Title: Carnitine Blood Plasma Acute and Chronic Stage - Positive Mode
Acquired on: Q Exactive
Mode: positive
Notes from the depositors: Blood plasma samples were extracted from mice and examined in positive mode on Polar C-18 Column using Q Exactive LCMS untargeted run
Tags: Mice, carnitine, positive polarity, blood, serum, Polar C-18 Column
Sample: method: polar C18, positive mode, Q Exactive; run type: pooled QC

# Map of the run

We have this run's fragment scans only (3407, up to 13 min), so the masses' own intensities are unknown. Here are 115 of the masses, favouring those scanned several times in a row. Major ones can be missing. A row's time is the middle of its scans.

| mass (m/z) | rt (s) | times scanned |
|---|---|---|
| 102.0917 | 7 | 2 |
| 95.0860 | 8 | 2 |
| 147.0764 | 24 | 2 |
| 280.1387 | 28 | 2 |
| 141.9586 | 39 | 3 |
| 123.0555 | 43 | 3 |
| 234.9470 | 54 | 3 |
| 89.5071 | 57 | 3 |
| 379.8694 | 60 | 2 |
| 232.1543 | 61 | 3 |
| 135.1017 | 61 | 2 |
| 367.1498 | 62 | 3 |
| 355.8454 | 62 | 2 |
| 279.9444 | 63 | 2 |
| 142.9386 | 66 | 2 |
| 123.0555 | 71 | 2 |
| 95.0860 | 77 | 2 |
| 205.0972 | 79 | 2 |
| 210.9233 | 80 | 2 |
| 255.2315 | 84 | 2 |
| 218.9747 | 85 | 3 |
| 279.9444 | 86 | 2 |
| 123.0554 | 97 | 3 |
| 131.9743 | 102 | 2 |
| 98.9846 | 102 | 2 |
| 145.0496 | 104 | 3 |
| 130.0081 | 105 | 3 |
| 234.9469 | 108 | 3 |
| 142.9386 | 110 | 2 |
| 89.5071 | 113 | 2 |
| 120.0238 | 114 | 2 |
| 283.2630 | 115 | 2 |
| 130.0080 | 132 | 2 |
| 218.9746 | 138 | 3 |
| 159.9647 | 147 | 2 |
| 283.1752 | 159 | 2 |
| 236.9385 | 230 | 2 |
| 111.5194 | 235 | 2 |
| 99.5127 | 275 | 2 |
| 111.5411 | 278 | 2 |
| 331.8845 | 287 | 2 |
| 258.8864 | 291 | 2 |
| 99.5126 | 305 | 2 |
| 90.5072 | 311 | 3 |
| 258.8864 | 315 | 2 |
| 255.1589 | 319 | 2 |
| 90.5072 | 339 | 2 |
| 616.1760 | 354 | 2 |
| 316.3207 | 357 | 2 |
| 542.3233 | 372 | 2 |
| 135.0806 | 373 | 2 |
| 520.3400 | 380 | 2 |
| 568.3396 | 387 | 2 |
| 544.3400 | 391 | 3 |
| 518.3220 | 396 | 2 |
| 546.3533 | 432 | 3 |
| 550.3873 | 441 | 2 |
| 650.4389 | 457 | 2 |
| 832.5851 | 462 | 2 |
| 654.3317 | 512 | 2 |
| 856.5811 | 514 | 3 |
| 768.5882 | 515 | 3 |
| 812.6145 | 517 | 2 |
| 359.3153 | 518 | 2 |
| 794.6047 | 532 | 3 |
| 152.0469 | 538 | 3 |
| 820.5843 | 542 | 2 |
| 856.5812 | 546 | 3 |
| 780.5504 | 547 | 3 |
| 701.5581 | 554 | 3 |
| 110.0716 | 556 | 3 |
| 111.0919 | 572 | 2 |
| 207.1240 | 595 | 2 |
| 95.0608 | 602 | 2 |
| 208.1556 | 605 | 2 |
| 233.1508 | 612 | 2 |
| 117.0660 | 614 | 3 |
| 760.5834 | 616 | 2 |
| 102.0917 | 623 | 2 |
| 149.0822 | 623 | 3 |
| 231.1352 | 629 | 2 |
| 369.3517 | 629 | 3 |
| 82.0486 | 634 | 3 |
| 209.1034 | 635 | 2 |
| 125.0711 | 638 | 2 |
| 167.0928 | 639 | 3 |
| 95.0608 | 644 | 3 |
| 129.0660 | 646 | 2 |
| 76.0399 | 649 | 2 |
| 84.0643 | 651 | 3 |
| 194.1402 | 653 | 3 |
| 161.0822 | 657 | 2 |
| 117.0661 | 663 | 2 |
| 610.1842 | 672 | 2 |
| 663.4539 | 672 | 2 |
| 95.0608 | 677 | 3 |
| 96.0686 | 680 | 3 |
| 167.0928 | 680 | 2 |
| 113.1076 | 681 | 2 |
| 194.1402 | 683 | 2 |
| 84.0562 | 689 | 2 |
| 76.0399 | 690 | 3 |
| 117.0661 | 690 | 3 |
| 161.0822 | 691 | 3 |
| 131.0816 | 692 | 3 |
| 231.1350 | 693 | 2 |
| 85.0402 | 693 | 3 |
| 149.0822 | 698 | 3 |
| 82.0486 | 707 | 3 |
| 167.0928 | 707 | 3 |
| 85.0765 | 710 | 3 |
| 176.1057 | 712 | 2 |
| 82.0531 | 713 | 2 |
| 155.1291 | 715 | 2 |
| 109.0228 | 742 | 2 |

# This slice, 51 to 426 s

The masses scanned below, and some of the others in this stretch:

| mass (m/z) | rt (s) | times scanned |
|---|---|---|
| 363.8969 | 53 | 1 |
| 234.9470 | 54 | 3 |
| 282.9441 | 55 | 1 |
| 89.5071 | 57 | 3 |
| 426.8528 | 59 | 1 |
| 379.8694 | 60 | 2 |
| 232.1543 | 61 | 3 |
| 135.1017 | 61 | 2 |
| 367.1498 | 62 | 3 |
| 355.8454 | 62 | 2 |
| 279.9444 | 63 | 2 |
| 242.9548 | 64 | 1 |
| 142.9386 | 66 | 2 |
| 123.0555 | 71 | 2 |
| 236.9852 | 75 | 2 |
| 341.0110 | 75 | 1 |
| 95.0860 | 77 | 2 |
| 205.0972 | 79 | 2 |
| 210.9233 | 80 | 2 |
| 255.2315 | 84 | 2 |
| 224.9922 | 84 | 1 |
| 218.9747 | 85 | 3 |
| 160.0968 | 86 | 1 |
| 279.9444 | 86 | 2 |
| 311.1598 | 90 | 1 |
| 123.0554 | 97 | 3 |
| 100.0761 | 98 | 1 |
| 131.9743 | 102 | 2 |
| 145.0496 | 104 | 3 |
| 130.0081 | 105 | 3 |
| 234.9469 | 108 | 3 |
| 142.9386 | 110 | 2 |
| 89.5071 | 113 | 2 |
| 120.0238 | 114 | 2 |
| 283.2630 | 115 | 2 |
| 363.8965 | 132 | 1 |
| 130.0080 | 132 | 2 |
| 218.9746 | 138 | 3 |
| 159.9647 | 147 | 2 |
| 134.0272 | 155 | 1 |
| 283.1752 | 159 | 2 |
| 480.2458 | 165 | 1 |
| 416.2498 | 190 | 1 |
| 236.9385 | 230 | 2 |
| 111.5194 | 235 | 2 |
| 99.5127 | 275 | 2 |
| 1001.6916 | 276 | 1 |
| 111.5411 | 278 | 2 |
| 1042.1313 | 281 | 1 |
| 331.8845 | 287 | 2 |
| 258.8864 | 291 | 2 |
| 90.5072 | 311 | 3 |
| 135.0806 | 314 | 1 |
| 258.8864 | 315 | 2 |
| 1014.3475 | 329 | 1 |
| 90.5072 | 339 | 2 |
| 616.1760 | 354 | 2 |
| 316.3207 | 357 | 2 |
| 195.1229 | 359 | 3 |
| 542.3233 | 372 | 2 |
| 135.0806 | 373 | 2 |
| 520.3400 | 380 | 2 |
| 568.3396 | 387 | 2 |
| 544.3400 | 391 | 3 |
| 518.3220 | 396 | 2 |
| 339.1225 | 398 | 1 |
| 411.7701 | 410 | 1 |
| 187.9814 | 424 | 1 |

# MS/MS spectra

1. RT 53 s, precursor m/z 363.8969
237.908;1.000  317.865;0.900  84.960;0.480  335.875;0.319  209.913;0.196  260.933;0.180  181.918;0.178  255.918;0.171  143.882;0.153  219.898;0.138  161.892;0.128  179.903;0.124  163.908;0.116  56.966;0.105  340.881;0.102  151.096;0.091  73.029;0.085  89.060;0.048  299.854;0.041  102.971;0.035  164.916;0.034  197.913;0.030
Likely inorganic or metal-containing ion.

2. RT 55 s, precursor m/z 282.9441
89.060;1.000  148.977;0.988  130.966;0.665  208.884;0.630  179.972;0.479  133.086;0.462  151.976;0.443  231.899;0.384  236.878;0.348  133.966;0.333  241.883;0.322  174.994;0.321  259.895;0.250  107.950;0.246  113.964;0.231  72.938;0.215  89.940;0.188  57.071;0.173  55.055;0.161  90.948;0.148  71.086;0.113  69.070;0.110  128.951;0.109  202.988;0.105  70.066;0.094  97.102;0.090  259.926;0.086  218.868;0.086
Likely inorganic or metal-containing ion.

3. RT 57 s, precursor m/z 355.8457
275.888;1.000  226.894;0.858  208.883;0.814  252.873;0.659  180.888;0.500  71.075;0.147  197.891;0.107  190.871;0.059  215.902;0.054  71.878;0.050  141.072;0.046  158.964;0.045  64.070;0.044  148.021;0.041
Likely inorganic or metal-containing ion.

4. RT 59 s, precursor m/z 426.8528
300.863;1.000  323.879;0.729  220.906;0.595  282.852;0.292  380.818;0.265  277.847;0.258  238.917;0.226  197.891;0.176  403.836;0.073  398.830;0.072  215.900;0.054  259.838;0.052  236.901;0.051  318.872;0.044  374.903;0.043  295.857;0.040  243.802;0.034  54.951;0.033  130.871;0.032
Likely inorganic or metal-containing ion.

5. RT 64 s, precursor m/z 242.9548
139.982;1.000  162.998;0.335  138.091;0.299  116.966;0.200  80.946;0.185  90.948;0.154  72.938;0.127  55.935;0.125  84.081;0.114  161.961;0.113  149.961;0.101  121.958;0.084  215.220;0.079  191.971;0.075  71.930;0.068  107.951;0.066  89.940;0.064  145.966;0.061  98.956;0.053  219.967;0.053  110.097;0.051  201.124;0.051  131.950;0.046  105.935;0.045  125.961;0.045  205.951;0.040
Likely inorganic or metal-containing ion.

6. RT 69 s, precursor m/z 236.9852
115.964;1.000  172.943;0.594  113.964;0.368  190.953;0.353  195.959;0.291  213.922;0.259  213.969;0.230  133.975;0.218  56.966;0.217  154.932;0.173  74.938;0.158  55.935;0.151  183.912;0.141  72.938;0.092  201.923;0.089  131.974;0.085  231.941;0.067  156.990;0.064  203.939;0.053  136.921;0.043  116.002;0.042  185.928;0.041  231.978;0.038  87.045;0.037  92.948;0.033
Likely inorganic or metal-containing ion.

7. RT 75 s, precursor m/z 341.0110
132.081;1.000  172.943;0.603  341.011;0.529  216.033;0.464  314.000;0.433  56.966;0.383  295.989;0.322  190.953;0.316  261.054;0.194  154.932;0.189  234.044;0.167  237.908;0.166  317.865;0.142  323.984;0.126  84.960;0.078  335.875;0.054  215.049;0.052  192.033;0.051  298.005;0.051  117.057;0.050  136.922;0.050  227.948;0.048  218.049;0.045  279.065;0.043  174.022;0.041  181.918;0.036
Precursor loses HCN to 314.000, SO3 to 261.054. Small ions: 132.081 C9H10N+. No formula scored well. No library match.

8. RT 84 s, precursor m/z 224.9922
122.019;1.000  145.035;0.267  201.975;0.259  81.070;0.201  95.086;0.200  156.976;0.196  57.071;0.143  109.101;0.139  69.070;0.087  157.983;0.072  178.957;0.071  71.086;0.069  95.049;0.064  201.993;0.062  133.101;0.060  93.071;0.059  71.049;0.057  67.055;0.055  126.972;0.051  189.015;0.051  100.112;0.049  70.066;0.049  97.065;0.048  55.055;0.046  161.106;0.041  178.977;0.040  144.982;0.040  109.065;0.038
Precursor loses SO3 to 145.035. No formula scored well. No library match.

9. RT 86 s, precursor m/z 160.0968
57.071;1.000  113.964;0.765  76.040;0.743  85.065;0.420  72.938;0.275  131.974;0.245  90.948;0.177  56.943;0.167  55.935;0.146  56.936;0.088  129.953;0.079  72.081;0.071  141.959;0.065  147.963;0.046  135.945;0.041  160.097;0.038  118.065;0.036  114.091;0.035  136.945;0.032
C7H14NO3+; most likely C7H13NO3 as [M+H]+. No structure assigned.
Annotated peaks: 160.097 precursor; 85.065 C5H9O+; 76.040 C2H6NO2+; 72.081 C4H10N+; 57.071 C4H9+
Candidates for C7H13NO3 [M+H]+, with the chance of each: 0.30 Gly-C5:0, CCCCC(=O)NCC(=O)O; 0.15 Isovalerylglycine, CC(C)CC(=O)NCC(=O)O; 0.05 2-methylbutyrylglycine, CCC(C)C(=O)NCC(=O)O; 0.50 none of these

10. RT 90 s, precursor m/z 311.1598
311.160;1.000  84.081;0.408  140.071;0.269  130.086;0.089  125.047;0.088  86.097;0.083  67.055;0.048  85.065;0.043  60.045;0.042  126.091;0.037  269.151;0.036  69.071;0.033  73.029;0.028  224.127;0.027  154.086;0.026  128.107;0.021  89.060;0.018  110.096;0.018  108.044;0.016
C15H23N2O5+; most likely C15H22N2O5 as [M+H]+. No structure assigned.
Annotated peaks: 311.160 precursor; 269.151 C13H21N2O4+; 154.086 C8H12NO2+; 140.071 C7H10NO2+; 130.086 C6H12NO2+; 128.107 C7H14NO+; 126.091 C7H12NO+; 125.047 C6H7NO2+•; 110.096 C7H12N+; 108.044 C6H6NO+; 89.060 C4H9O2+; 86.097 C5H12N+; 85.065 C5H9O+; 84.081 C5H10N+; 73.029 C3H5O2+; 69.071 C5H9+; 67.055 C5H7+; 60.045 C2H6NO+
Candidates for C15H22N2O5 [M+H]+, with the chance of each: 0.07 COc1cn(CCCCC(NC(C)=O)C(=O)O)c(C)cc1=O (in silico); 0.03 CCc1c(O)c(=O)ccn1CCCCC(NC(C)=O)C(=O)O (in silico); 0.90 none of these

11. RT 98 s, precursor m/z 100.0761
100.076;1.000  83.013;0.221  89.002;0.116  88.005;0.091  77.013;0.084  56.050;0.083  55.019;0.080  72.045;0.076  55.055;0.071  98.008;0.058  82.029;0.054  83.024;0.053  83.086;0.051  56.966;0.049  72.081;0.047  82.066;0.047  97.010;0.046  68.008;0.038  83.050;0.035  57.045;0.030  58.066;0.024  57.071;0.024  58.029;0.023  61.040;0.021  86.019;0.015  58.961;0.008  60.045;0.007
Composition C5H10NO+; not identified further.

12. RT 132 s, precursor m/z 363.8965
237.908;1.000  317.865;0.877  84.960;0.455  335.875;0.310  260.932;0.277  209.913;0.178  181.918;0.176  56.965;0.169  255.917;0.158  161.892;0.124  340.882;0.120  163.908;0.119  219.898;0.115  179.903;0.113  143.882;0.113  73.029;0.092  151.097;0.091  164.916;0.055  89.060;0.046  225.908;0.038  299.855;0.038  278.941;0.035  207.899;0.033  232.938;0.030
Likely inorganic or metal-containing ion.

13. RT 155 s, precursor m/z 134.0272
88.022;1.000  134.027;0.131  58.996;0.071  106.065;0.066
Level 2: Thiazolidine-4-carboxylic acid | C4H7NO2S | [M+H]+ | OC(=O)C1CSCN1.
Annotated peaks: 134.027 precursor; 88.022 C3H6NS+; 58.996 C2H3S+

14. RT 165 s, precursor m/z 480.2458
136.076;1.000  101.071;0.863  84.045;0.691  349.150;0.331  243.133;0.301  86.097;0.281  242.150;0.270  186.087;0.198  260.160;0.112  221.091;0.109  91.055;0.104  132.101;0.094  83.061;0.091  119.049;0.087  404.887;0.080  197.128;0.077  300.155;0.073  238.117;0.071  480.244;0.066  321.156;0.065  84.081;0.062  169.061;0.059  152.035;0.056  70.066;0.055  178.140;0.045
C22H34N5O7+; most likely C22H33N5O7 as [M+H]+. No structure assigned.
Annotated peaks: 480.244 precursor; 349.150 C16H21N4O5+; 321.156 C15H21N4O4+; 260.160 C11H22N3O4+; 243.133 C9H17N5O3+•; 242.150 C11H20N3O3+; 221.091 C9H11N5O2+•; 169.061 C7H9N2O3+; 152.035 C7H6NO3+; 136.076 C8H10NO+; 132.101 C6H14NO2+; 119.049 C8H7O+; 101.071 C4H9N2O+; 91.055 C7H7+; 86.097 C5H12N+; 84.081 C5H10N+; 84.045 C4H6NO+; 83.061 C4H7N2+; 70.066 C4H8N+
Candidates for C22H33N5O7 [M+H]+, with the chance of each: 0.17 CC(C)CC(NC(=O)C(CCC(N)=O)NC(=O)CNC(=O)C(N)Cc1ccc(O)cc1)C(=O)O (in silico); 0.83 none of these

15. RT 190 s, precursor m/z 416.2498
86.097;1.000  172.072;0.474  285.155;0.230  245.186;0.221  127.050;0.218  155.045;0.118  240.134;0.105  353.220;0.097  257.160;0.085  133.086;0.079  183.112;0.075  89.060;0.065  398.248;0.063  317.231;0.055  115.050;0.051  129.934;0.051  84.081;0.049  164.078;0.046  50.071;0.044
C18H34N5O6+; most likely C18H33N5O6 as [M+H]+. No structure assigned.
Annotated peaks: 353.220 C17H29N4O4+; 257.160 C11H21N4O3+; 245.186 C12H25N2O3+; 183.112 C9H15N2O2+; 172.072 C6H10N3O3+; 155.045 C6H7N2O3+; 133.086 C6H13O3+; 127.050 C5H7N2O2+; 115.050 C4H7N2O2+; 89.060 C4H9O2+; 86.097 C5H12N+; 84.081 C5H10N+

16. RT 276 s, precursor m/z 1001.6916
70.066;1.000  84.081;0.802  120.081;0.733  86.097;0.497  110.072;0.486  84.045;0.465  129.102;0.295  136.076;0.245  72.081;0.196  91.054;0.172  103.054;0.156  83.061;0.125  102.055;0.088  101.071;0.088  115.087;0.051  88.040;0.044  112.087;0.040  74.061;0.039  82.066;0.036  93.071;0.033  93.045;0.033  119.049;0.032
Small ions: 136.076 C8H10NO+, 120.081 C8H10N+, 115.087 C5H11N2O+, 110.072 C5H8N3+, 103.054 C8H7+, 102.055 C4H8NO2+, 101.071 C4H9N2O+, 91.054 C7H7+, 86.097 C5H12N+, 84.081 C5H10N+, 84.045 C4H6NO+, 83.061 C4H7N2+, 72.081 C4H10N+, 70.066 C4H8N+. No formula scored well. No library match.

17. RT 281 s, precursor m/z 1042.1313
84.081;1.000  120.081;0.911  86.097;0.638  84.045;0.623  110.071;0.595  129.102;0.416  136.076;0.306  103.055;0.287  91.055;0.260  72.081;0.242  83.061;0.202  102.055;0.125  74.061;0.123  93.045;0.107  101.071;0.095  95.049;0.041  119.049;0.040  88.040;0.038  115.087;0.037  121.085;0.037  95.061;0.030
Small ions: 136.076 C8H10NO+, 120.081 C8H10N+, 110.071 C5H8N3+, 103.055 C8H7+, 102.055 C4H8NO2+, 101.071 C4H9N2O+, 93.045 C5H5N2+, 91.055 C7H7+, 86.097 C5H12N+, 84.081 C5H10N+, 84.045 C4H6NO+, 83.061 C4H7N2+, 74.061 C3H8NO+, 72.081 C4H10N+. No formula scored well. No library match.

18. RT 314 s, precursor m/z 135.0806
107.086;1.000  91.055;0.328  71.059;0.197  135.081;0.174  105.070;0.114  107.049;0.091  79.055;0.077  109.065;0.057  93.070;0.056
C9H11O+; most likely C9H10O as [M+H]+. No structure assigned. Class: Benzene and substituted derivatives.
Annotated peaks: 135.081 precursor; 109.065 C7H9O+; 107.086 C8H11+; 107.049 C7H7O+; 105.070 C8H9+; 93.070 C7H9+; 91.055 C7H7+; 79.055 C6H7+
Candidates for C9H10O [M+H]+, with the chance of each: 0.15 3,4-Dimethylbenzaldehyde, Cc1ccc(C=O)cc1C; 0.07 2,4-Dimethylbenzaldehyde, Cc1ccc(C=O)c(C)c1; 0.04 3,5-Dimethylbenzaldehyde, Cc1cc(C)cc(C=O)c1; 0.74 none of these

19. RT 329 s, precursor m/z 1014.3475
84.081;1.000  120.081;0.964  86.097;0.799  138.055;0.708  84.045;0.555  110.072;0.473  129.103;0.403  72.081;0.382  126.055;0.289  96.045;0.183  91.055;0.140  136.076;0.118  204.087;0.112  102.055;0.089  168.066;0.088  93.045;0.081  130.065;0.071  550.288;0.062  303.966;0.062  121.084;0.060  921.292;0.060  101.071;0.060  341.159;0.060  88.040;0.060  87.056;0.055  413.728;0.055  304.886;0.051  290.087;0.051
Small ions: 130.065 C9H8N+, 129.103 C6H13N2O+, 120.081 C8H10N+, 110.072 C5H8N3+, 102.055 C4H8NO2+, 101.071 C4H9N2O+, 96.045 C5H6NO+, 93.045 C5H5N2+, 91.055 C7H7+, 88.040 C3H6NO2+, 87.056 C3H7N2O+, 86.097 C5H12N+, 84.081 C5H10N+, 84.045 C4H6NO+, 72.081 C4H10N+. No formula scored well. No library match.

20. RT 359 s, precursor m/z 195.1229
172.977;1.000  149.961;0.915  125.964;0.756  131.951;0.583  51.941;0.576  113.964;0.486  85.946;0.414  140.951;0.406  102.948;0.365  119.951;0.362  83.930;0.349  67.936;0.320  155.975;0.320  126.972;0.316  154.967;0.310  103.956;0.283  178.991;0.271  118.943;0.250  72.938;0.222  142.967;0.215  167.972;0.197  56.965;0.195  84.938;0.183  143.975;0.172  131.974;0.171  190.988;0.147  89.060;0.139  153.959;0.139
Likely inorganic or metal-containing ion.

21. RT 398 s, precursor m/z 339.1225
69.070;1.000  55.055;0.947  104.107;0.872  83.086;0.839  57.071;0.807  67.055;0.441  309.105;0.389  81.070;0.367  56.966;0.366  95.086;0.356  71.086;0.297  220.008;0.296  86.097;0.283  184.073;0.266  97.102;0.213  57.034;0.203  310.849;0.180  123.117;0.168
Small ions: 123.117 C9H15+, 104.107 C5H14NO+, 97.102 C7H13+, 95.086 C7H11+, 86.097 C5H12N+, 83.086 C6H11+, 81.070 C6H9+, 71.086 C5H11+, 69.070 C5H9+, 67.055 C5H7+, 57.071 C4H9+, 57.034 C3H5O+, 55.055 C4H7+. Candidate ion formulas, none certain: C12H23N2O7S+ 0.16. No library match.

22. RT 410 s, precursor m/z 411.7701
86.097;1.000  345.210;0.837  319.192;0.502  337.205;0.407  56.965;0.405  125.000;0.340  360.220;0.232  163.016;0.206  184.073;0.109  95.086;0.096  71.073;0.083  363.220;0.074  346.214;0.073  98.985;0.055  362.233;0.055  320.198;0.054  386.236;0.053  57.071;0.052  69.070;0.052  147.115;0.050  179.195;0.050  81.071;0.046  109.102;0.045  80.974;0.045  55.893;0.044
Small ions: 95.086 C7H11+, 86.097 C5H12N+, 69.070 C5H9+, 57.071 C4H9+. No formula scored well. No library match.

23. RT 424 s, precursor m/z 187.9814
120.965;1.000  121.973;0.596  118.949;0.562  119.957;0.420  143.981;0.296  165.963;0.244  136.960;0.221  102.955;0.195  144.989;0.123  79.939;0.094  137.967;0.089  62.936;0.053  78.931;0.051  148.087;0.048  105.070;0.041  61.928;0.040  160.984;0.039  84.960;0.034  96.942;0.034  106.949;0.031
Likely inorganic or metal-containing ion.

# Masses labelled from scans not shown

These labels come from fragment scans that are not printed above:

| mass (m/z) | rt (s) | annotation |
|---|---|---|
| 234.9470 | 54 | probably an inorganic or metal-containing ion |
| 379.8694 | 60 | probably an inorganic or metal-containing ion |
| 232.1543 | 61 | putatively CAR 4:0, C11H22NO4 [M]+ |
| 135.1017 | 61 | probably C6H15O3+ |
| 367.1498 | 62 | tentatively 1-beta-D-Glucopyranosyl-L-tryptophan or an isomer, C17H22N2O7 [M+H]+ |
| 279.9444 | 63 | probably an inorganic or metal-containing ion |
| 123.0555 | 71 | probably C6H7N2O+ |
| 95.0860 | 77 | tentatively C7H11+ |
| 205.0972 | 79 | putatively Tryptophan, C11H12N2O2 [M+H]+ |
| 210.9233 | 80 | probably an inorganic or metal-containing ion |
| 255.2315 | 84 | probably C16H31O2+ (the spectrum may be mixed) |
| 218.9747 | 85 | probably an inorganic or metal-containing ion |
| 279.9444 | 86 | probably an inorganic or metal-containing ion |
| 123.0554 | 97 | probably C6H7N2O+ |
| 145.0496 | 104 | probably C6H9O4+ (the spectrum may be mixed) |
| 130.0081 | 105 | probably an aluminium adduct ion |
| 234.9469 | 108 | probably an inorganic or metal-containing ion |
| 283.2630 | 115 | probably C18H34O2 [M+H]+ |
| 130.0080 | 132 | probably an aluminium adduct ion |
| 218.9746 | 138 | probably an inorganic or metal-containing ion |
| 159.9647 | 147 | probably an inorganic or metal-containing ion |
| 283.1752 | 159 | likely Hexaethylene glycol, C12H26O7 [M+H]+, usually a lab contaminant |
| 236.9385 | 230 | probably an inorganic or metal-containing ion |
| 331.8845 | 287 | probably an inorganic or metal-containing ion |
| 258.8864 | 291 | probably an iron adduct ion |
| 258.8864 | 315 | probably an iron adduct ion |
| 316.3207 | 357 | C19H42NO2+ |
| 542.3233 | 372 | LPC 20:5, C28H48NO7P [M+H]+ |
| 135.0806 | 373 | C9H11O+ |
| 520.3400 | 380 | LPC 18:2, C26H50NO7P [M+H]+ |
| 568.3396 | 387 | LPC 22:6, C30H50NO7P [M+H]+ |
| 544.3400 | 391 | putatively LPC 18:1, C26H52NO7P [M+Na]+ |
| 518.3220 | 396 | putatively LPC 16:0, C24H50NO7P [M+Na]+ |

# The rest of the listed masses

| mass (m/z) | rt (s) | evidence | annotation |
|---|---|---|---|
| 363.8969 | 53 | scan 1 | probably an inorganic or metal-containing ion |
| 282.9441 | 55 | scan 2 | probably an inorganic or metal-containing ion |
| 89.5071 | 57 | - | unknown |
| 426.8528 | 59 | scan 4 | probably an inorganic or metal-containing ion |
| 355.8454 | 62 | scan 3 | probably an inorganic or metal-containing ion |
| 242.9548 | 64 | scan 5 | probably an inorganic or metal-containing ion |
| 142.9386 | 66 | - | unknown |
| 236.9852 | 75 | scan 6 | probably an inorganic or metal-containing ion |
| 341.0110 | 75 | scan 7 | unknown |
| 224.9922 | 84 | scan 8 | unknown |
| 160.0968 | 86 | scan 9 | probably C7H13NO3 [M+H]+ |
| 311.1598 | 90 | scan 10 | probably C15H22N2O5 [M+H]+ |
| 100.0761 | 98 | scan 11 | probably C5H10NO+ |
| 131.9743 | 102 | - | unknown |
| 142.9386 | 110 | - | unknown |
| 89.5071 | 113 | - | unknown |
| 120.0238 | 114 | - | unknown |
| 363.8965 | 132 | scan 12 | probably an inorganic or metal-containing ion |
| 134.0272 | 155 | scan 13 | putatively Thiazolidine-4-carboxylic acid, C4H7NO2S [M+H]+ |
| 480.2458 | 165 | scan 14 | probably C22H33N5O7 [M+H]+ |
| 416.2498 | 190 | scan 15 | probably C18H33N5O6 [M+H]+ |
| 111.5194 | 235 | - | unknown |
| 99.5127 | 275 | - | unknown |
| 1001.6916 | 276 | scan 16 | unknown |
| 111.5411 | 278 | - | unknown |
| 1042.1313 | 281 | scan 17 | unknown |
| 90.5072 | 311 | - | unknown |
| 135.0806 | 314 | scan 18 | probably C9H10O [M+H]+ |
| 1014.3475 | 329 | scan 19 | unknown |
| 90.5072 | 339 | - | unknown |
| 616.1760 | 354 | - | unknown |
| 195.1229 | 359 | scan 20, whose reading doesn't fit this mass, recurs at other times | unknown (perhaps background, or a peak's tail) |
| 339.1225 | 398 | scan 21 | unknown |
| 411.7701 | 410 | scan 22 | unknown |
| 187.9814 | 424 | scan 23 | probably an inorganic or metal-containing ion |